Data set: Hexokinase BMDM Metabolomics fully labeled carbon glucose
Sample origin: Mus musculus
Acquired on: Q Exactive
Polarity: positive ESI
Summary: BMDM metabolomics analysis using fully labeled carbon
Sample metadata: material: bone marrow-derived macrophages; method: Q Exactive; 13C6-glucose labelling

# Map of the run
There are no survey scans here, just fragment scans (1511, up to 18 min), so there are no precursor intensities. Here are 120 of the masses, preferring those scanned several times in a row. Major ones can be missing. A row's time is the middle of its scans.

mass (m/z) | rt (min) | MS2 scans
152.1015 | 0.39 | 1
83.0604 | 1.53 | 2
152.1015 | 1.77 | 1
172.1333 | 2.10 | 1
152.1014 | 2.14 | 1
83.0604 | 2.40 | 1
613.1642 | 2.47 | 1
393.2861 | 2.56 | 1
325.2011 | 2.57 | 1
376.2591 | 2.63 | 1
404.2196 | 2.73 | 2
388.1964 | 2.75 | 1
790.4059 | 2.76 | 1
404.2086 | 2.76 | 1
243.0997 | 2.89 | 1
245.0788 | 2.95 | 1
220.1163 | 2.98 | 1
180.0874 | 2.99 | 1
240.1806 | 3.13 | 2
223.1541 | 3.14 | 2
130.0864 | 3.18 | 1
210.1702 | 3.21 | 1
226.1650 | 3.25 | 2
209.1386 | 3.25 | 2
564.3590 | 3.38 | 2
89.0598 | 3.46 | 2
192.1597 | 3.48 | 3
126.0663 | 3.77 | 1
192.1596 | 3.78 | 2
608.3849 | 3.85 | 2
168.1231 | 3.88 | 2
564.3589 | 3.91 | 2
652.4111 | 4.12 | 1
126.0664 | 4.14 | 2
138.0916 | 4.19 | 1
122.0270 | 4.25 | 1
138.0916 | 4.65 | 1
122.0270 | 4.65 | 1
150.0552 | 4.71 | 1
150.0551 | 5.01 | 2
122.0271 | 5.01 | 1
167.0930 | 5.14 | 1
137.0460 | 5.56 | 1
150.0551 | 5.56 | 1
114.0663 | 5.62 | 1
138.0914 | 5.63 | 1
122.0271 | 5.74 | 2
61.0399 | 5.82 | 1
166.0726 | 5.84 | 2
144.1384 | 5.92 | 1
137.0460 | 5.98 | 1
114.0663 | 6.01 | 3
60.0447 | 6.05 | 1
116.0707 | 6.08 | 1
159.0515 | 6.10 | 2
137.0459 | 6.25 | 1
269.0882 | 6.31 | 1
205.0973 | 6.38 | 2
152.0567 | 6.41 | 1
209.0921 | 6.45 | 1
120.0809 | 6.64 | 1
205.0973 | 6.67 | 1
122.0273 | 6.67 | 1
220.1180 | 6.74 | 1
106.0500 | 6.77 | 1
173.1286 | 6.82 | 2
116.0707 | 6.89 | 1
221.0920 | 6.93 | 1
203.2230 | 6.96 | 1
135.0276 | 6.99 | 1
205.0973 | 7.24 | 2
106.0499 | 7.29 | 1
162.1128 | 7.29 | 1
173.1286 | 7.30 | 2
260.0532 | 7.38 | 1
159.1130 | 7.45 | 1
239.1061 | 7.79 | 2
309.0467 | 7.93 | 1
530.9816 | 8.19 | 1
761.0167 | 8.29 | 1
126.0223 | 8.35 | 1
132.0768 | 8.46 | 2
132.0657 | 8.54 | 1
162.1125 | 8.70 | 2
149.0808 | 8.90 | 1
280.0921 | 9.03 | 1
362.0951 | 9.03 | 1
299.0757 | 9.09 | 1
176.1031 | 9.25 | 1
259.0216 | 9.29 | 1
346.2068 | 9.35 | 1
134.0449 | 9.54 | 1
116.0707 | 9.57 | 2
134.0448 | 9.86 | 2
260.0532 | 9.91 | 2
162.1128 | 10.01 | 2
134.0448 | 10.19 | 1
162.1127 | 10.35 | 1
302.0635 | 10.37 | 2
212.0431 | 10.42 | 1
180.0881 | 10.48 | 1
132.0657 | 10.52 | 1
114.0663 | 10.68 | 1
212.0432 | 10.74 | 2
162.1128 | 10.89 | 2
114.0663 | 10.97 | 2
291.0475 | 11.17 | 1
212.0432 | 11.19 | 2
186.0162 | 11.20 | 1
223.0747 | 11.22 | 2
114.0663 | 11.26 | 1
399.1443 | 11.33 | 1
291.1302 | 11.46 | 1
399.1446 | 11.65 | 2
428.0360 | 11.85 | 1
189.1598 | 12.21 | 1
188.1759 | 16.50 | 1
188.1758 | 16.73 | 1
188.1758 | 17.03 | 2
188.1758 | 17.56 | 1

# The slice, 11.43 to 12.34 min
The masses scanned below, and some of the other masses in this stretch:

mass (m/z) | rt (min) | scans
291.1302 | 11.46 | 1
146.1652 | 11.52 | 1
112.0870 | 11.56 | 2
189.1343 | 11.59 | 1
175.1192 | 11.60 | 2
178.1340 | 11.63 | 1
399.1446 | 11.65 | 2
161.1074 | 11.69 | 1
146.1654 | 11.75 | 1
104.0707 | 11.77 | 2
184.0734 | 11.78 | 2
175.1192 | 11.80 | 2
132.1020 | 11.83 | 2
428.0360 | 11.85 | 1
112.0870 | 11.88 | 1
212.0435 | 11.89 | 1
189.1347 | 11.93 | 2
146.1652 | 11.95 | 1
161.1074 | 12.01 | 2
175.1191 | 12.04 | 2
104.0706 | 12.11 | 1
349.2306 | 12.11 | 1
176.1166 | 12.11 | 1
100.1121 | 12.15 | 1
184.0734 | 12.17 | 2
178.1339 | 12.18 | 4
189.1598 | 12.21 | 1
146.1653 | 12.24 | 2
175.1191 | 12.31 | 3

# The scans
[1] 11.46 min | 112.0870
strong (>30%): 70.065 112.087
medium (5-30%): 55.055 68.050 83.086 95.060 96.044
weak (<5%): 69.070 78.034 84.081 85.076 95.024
Likely formula C5H9N3 ([M+H]+, ion C5H10N3+).
Peak formulas, by exact mass: m/z 55.055 C4H7+ (CH3N3 lost); m/z 68.050 C4H6N+ (CH4N2 lost); m/z 70.065 C4H8N+ (CH2N2 lost); m/z 95.060 C5H7N2+ (NH3 lost); m/z 112.087 C5H10N3+ precursor
Possible structures for C5H9N3 [M+H]+ (probability): 0.23 2,5-dihydropyrrole-1-carboximidamide, N=C(N)N1CC=CC1; 0.13 5-imino-3,4-dihydro-2H-pyridin-6-amine, N=C1CCCN=C1N; 0.07 6-methyl-4,5-dihydropyrimidin-2-amine, CC1=NC(N)=NCC1; 0.57 not listed

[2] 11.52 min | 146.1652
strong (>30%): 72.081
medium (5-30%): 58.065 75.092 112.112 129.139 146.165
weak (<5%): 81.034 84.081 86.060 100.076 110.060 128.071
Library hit: spermidine; C7H19N3; [M+H]+; NCCCCNCCCN. Stereochemistry is not determined.
Peak formulas, by exact mass: m/z 58.065 C3H8N+ (C4H12N2 lost); m/z 72.081 C4H10N+ (C3H10N2 lost); m/z 75.092 C3H11N2+ (C4H9N lost); m/z 129.139 C7H17N2+ (NH3 lost); m/z 146.165 C7H20N3+ precursor

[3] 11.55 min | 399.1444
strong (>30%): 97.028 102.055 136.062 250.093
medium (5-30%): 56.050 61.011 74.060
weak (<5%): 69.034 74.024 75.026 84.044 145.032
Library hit: S-adenosyl-L-methionine; C15H22N6O5S; [M+H]+; C[S+](CCC(N)C(=O)[O-])CC1OC(n2cnc3c(N)ncnc32)C(O)C1O. Class: Nucleosides, nucleotides, and analogues / 5-deoxyribonucleosides.
Peak formulas, by exact mass: m/z 56.050 C3H6N+; m/z 61.011 C2H5S+; m/z 69.034 C4H5O+; m/z 74.024 C2H4NO2+; m/z 74.060 C3H8NO+; m/z 75.026 C3H7S+; m/z 84.044 C4H6NO+; m/z 97.028 C5H5O2+; m/z 102.055 C4H8NO2+; m/z 136.062 C5H6N5+ protonated adenine; m/z 145.032 C6H9O2S+; m/z 250.093 C10H12N5O3+

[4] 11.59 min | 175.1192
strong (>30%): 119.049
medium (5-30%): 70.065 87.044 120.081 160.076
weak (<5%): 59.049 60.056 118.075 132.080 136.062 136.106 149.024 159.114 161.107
Ion formula C6H15N4O2+; adduct and structure open. This scan alone may not settle the call. Much of the strong signal is not assigned to this ion.

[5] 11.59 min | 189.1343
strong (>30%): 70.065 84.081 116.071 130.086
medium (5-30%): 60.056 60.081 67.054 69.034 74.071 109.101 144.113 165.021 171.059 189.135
Ion formula C7H17N4O2+; adduct and structure open. Likely class: Carboxylic acids and derivatives.
Peak formulas, by exact mass: m/z 60.081 C3H10N+; m/z 67.054 C5H7+; m/z 69.034 C4H5O+; m/z 70.065 C4H8N+; m/z 84.081 C5H10N+; m/z 116.071 C5H10NO2+ (C2H7N3 lost); m/z 130.086 C6H12NO2+ (CH5N3 lost); m/z 144.113 C6H14N3O+ (CH3NO lost); m/z 189.135 C7H17N4O2+ precursor

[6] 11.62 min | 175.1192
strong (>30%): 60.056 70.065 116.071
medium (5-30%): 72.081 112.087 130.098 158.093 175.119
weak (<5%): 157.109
C6H14N4O2, seen as [M+H]+. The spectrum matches Arginine, N=C(N)NCCCC(N)C(=O)O (MSI level 2). Class: Organic acids and derivatives / Carboxylic acids and derivatives.
Peak formulas, by exact mass: m/z 70.065 C4H8N+; m/z 72.081 C4H10N+; m/z 112.087 C5H10N3+ (CH5NO2 lost); m/z 116.071 C5H10NO2+ (CH5N3 lost); m/z 130.098 C5H12N3O+ (CH3NO lost); m/z 157.109 C6H13N4O+ (H2O lost); m/z 158.093 C6H12N3O2+ (NH3 lost); m/z 175.119 C6H15N4O2+ precursor

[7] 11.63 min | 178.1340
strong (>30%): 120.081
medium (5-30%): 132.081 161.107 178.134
N-(3-(aminomethyl)benzyl)acetamidine, C10H15N3, [M+H]+, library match (level 2). SMILES CC(N)=NCc1cccc(CN)c1 Regioisomers cannot be ruled out by MS2. (Benzenoids > Benzene and substituted derivatives).
Peak formulas, by exact mass: m/z 120.081 C8H10N+ (C2H6N2 lost); m/z 132.081 C9H10N+ (CH6N2 lost); m/z 161.107 C10H13N2+ (NH3 lost); m/z 178.134 C10H16N3+ precursor

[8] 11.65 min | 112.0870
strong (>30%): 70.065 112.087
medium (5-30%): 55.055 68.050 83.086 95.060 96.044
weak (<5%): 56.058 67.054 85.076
Likely formula C5H9N3 ([M+H]+, ion C5H10N3+).
Peak formulas, by exact mass: m/z 55.055 C4H7+ (CH3N3 lost); m/z 68.050 C4H6N+ (CH4N2 lost); m/z 70.065 C4H8N+ (CH2N2 lost); m/z 95.060 C5H7N2+ (NH3 lost); m/z 112.087 C5H10N3+ precursor
Possible structures for C5H9N3 [M+H]+ (probability): 0.23 2,5-dihydropyrrole-1-carboximidamide, N=C(N)N1CC=CC1; 0.13 5-imino-3,4-dihydro-2H-pyridin-6-amine, N=C1CCCN=C1N; 0.07 6-methyl-4,5-dihydropyrimidin-2-amine, CC1=NC(N)=NCC1; 0.57 not listed

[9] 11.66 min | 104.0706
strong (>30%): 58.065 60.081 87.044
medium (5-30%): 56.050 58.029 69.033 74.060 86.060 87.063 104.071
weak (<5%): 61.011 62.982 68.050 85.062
Likely formula C4H9NO2 ([M+H]+, ion C4H10NO2+).
Peak formulas, by exact mass: m/z 56.050 C3H6N+ (CH4O2 lost); m/z 58.029 C2H4NO+ (C2H6O lost); m/z 58.065 C3H8N+ (CH2O2 lost); m/z 60.081 C3H10N+ (CO2 lost); m/z 69.033 C4H5O+ (H2O + NH3 lost); m/z 74.060 C3H8NO+ (CH2O lost); m/z 86.060 C4H8NO+ (H2O lost); m/z 87.044 C4H7O2+ (NH3 lost); m/z 104.071 C4H10NO2+ precursor

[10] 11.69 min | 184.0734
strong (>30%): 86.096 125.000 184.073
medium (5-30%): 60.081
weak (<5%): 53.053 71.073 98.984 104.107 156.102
Ion formula C5H15NO4P+; adduct and structure open.
Peak formulas, by exact mass: m/z 60.081 C3H10N+; m/z 86.096 C5H12N+ (H3PO4 lost); m/z 98.984 H4O4P+ (C5H11N lost); m/z 125.000 C2H6O4P+ (C3H9N lost); m/z 184.073 C5H15NO4P+ precursor

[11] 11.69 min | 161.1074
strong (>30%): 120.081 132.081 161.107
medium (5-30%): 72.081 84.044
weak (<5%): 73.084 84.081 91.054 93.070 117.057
Ion formula C10H13N2+; adduct and structure open.
Peak formulas, by exact mass: m/z 72.081 C4H10N+ (C6H3N lost); m/z 91.054 C7H7+ (C3H6N2 lost); m/z 93.070 C7H9+ (C3H4N2 lost); m/z 120.081 C8H10N+ (C2H3N lost); m/z 132.081 C9H10N+ (CH3N lost); m/z 161.107 C10H13N2+ precursor

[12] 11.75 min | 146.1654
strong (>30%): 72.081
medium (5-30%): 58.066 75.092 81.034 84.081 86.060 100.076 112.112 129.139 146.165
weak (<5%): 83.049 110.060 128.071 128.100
spermidine, NCCCCNCCCN or a close isomer (C7H19N3, [M+H]+). Likely class: Organonitrogen compounds.
Peak formulas, by exact mass: m/z 58.066 C3H8N+ (C4H12N2 lost); m/z 72.081 C4H10N+ (C3H10N2 lost); m/z 75.092 C3H11N2+ (C4H9N lost); m/z 129.139 C7H17N2+ (NH3 lost); m/z 146.165 C7H20N3+ precursor
Possible structures for C7H19N3 [M+H]+ (probability): 0.46 spermidine, NCCCCNCCCN; 0.54 not listed

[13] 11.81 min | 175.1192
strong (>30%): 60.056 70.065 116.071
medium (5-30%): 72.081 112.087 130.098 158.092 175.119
[M+H]+, C6H14N4O2, N=C(N)NCCCC(N)C(=O)O, Arginine [level 2] Regioisomers cannot be ruled out by MS2.
Peak formulas, by exact mass: m/z 70.065 C4H8N+; m/z 72.081 C4H10N+; m/z 112.087 C5H10N3+ (CH5NO2 lost); m/z 116.071 C5H10NO2+ (CH5N3 lost); m/z 130.098 C5H12N3O+ (CH3NO lost); m/z 158.092 C6H12N3O2+ (NH3 lost); m/z 175.119 C6H15N4O2+ precursor

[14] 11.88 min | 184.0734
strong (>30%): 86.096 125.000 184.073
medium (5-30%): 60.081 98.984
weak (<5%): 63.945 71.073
Ion formula C5H15NO4P+; adduct and structure open.
Peak formulas, by exact mass: m/z 60.081 C3H10N+; m/z 86.096 C5H12N+ (H3PO4 lost); m/z 98.984 H4O4P+ (C5H11N lost); m/z 125.000 C2H6O4P+ (C3H9N lost); m/z 184.073 C5H15NO4P+ precursor

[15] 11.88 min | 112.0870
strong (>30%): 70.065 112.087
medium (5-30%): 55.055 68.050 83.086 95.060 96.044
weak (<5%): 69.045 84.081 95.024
Likely formula C5H9N3 ([M+H]+, ion C5H10N3+).
Peak formulas, by exact mass: m/z 55.055 C4H7+ (CH3N3 lost); m/z 68.050 C4H6N+ (CH4N2 lost); m/z 70.065 C4H8N+ (CH2N2 lost); m/z 95.060 C5H7N2+ (NH3 lost); m/z 112.087 C5H10N3+ precursor
Possible structures for C5H9N3 [M+H]+ (probability): 0.23 2,5-dihydropyrrole-1-carboximidamide, N=C(N)N1CC=CC1; 0.13 5-imino-3,4-dihydro-2H-pyridin-6-amine, N=C1CCCN=C1N; 0.07 6-methyl-4,5-dihydropyrimidin-2-amine, CC1=NC(N)=NCC1; 0.57 not listed

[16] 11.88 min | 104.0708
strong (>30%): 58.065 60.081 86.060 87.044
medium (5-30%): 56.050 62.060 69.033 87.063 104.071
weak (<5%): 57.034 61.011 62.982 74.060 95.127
Likely formula C4H9NO2 ([M+H]+, ion C4H10NO2+).
Peak formulas, by exact mass: m/z 56.050 C3H6N+ (CH4O2 lost); m/z 58.065 C3H8N+ (CH2O2 lost); m/z 60.081 C3H10N+ (CO2 lost); m/z 62.060 C2H8NO+ (C2H2O lost); m/z 69.033 C4H5O+ (H2O + NH3 lost); m/z 74.060 C3H8NO+ (CH2O lost); m/z 86.060 C4H8NO+ (H2O lost); m/z 87.044 C4H7O2+ (NH3 lost); m/z 104.071 C4H10NO2+ precursor

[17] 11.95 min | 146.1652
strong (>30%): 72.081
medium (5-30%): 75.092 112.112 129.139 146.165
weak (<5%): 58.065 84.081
C7H19N3, seen as [M+H]+. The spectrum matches spermidine, NCCCCNCCCN (MSI level 2). Stereochemistry is not determined.
Peak formulas, by exact mass: m/z 58.065 C3H8N+ (C4H12N2 lost); m/z 72.081 C4H10N+ (C3H10N2 lost); m/z 75.092 C3H11N2+ (C4H9N lost); m/z 129.139 C7H17N2+ (NH3 lost); m/z 146.165 C7H20N3+ precursor

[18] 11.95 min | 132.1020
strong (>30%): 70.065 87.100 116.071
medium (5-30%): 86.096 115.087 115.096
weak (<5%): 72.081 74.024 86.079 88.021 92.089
Likely formula C6H13NO2 ([M+H]+, ion C6H14NO2+). Likely class: Carboxylic acids and derivatives.
Peak formulas, by exact mass: m/z 70.065 C4H8N+ (C2H6O2 lost); m/z 86.096 C5H12N+ (CH2O2 lost); m/z 116.071 C5H10NO2+ (CH4 lost)
Possible structures for C6H13NO2 [M+H]+ (probability): 0.28 Leucine, CC(C)CC(N)C(=O)O; 0.05 Isoleucine, CCC(C)C(N)C(=O)O; 0.67 not listed

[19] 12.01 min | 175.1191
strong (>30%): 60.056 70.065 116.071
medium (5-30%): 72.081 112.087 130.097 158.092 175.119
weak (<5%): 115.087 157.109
[M+H]+ of Arginine (C6H14N4O2); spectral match. N=C(N)NCCCC(N)C(=O)O Regioisomers cannot be ruled out by MS2. Compound class: Organic acids and derivatives > Carboxylic acids and derivatives.
Peak formulas, by exact mass: m/z 70.065 C4H8N+; m/z 72.081 C4H10N+; m/z 112.087 C5H10N3+ (CH5NO2 lost); m/z 115.087 C5H11N2O+ (CH4N2O lost); m/z 116.071 C5H10NO2+ (CH5N3 lost); m/z 130.097 C5H12N3O+ (CH3NO lost); m/z 158.092 C6H12N3O2+ (NH3 lost); m/z 175.119 C6H15N4O2+ precursor

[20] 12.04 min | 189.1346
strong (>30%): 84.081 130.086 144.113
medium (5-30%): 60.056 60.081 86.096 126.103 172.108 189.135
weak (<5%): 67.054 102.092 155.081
Level 2: Homoarginine | C7H16N4O2 | [M+H]+ | NC(N)=NCCCCC(N)C(=O)O A positional isomer or stereoisomer could give the same spectrum.
Peak formulas, by exact mass: m/z 67.054 C5H7+; m/z 84.081 C5H10N+; m/z 86.096 C5H12N+; m/z 102.092 C5H12NO+ (C2H5N3O lost); m/z 126.103 C6H12N3+ (CH5NO2 lost); m/z 130.086 C6H12NO2+ (CH5N3 lost); m/z 144.113 C6H14N3O+ (CH3NO lost); m/z 172.108 C7H14N3O2+ (NH3 lost); m/z 189.135 C7H17N4O2+ precursor

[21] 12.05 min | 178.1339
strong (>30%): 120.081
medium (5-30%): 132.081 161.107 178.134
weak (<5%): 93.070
C10H15N3, seen as [M+H]+. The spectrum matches N-(3-(aminomethyl)benzyl)acetamidine, CC(N)=NCc1cccc(CN)c1 (MSI level 2). Compound class: Benzenoids > Benzene and substituted derivatives.
Peak formulas, by exact mass: m/z 93.070 C7H9+ (C3H7N3 lost); m/z 120.081 C8H10N+ (C2H6N2 lost); m/z 132.081 C9H10N+ (CH6N2 lost); m/z 161.107 C10H13N2+ (NH3 lost); m/z 178.134 C10H16N3+ precursor

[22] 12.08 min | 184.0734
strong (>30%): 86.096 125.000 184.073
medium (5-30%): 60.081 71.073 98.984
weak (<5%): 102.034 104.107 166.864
Ion formula C5H15NO4P+; adduct and structure open.
Peak formulas, by exact mass: m/z 60.081 C3H10N+; m/z 86.096 C5H12N+ (H3PO4 lost); m/z 98.984 H4O4P+ (C5H11N lost); m/z 125.000 C2H6O4P+ (C3H9N lost); m/z 184.073 C5H15NO4P+ precursor

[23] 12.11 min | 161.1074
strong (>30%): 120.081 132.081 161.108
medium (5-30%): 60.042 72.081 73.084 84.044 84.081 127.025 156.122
Ion formula C10H13N2+; adduct and structure open.
Peak formulas, by exact mass: m/z 72.081 C4H10N+ (C6H3N lost); m/z 84.081 C5H10N+ (C5H3N lost); m/z 120.081 C8H10N+ (C2H3N lost); m/z 132.081 C9H10N+ (CH3N lost); m/z 161.108 C10H13N2+ precursor

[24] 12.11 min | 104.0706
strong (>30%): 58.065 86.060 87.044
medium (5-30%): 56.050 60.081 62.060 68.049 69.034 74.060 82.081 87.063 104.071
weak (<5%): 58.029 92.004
Likely formula C4H9NO2 ([M+H]+, ion C4H10NO2+).
Peak formulas, by exact mass: m/z 56.050 C3H6N+ (CH4O2 lost); m/z 58.029 C2H4NO+ (C2H6O lost); m/z 58.065 C3H8N+ (CH2O2 lost); m/z 60.081 C3H10N+ (CO2 lost); m/z 62.060 C2H8NO+ (C2H2O lost); m/z 68.049 C4H6N+ (2 H2O lost); m/z 69.034 C4H5O+ (H2O + NH3 lost); m/z 74.060 C3H8NO+ (CH2O lost); m/z 86.060 C4H8NO+ (H2O lost); m/z 87.044 C4H7O2+ (NH3 lost); m/z 104.071 C4H10NO2+ precursor

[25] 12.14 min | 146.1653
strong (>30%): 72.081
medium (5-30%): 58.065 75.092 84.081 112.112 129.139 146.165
C7H19N3, seen as [M+H]+. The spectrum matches spermidine, NCCCCNCCCN (MSI level 2). Regioisomers cannot be ruled out by MS2.
Peak formulas, by exact mass: m/z 58.065 C3H8N+ (C4H12N2 lost); m/z 72.081 C4H10N+ (C3H10N2 lost); m/z 75.092 C3H11N2+ (C4H9N lost); m/z 129.139 C7H17N2+ (NH3 lost); m/z 146.165 C7H20N3+ precursor

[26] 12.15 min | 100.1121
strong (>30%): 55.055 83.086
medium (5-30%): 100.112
Ion formula C6H14N+; adduct and structure open.
Peak formulas, by exact mass: m/z 55.055 C4H7+ (C2H7N lost); m/z 83.086 C6H11+ (NH3 lost); m/z 100.112 C6H14N+ precursor

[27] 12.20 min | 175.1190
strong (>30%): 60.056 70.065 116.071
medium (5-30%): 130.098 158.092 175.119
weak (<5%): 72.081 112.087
Neutral formula C6H14N4O2 ([M+H]+); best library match Arginine, SMILES N=C(N)NCCCC(N)C(=O)O. Isomers are not excluded.
Peak formulas, by exact mass: m/z 70.065 C4H8N+; m/z 72.081 C4H10N+; m/z 112.087 C5H10N3+ (CH5NO2 lost); m/z 116.071 C5H10NO2+ (CH5N3 lost); m/z 130.098 C5H12N3O+ (CH3NO lost); m/z 158.092 C6H12N3O2+ (NH3 lost); m/z 175.119 C6H15N4O2+ precursor

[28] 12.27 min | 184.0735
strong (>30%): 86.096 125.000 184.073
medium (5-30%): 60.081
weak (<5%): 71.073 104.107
Ion formula C5H15NO4P+; adduct and structure open.
Peak formulas, by exact mass: m/z 60.081 C3H10N+; m/z 86.096 C5H12N+ (H3PO4 lost); m/z 125.000 C2H6O4P+ (C3H9N lost); m/z 184.073 C5H15NO4P+ precursor

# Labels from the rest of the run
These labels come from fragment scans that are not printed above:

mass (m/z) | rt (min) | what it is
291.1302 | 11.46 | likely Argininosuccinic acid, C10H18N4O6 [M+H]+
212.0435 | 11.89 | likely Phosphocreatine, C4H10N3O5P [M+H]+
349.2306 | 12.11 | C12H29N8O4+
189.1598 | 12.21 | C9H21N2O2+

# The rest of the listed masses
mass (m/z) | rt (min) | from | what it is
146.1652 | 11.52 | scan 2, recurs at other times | putatively spermidine, C7H19N3 [M+H]+ (perhaps background, or a peak's tail)
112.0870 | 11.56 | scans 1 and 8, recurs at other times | probably C5H9N3 [M+H]+ (perhaps background, or a peak's tail)
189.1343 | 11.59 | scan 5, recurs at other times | C7H17N4O2+ (perhaps background, or a peak's tail)
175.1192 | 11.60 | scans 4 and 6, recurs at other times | putatively Arginine, C6H14N4O2 [M+H]+ (perhaps background, or a peak's tail)
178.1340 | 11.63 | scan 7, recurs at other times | putatively N-(3-(aminomethyl)benzyl)acetamidine, C10H15N3 [M+H]+ (perhaps background, or a peak's tail)
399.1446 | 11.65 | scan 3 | putatively S-adenosyl-L-methionine, C15H22N6O5S [M+H]+
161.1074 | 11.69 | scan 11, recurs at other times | C10H13N2+ (perhaps background, or a peak's tail)
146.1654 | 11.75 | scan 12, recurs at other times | spermidine or an isomer, C7H19N3 [M+H]+ (perhaps background, or a peak's tail)
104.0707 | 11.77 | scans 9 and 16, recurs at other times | probably C4H9NO2 [M+H]+ (perhaps background, or a peak's tail)
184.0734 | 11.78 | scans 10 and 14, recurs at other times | C5H15NO4P+ (perhaps background, or a peak's tail)
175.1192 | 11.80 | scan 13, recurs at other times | putatively Arginine, C6H14N4O2 [M+H]+ (perhaps background, or a peak's tail)
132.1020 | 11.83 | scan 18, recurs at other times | probably C6H13NO2 [M+H]+ (perhaps background, or a peak's tail)
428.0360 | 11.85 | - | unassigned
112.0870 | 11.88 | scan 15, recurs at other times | probably C5H9N3 [M+H]+ (perhaps background, or a peak's tail)
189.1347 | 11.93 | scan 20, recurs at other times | putatively Homoarginine, C7H16N4O2 [M+H]+ (perhaps background, or a peak's tail)
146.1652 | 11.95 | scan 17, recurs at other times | putatively spermidine, C7H19N3 [M+H]+ (perhaps background, or a peak's tail)
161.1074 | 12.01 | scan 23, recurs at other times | C10H13N2+ (perhaps background, or a peak's tail)
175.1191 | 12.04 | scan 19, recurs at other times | putatively Arginine, C6H14N4O2 [M+H]+ (perhaps background, or a peak's tail)
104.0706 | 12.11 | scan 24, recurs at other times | probably C4H9NO2 [M+H]+ (perhaps background, or a peak's tail)
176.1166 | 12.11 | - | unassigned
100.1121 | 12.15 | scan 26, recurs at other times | C6H14N+ (perhaps background, or a peak's tail)
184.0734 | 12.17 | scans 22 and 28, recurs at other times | C5H15NO4P+ (perhaps background, or a peak's tail)
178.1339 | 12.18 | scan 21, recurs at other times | putatively N-(3-(aminomethyl)benzyl)acetamidine, C10H15N3 [M+H]+ (perhaps background, or a peak's tail)
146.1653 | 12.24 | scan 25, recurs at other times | putatively spermidine, C7H19N3 [M+H]+ (perhaps background, or a peak's tail)
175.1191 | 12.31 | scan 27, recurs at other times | putatively Arginine, C6H14N4O2 [M+H]+ (perhaps background, or a peak's tail)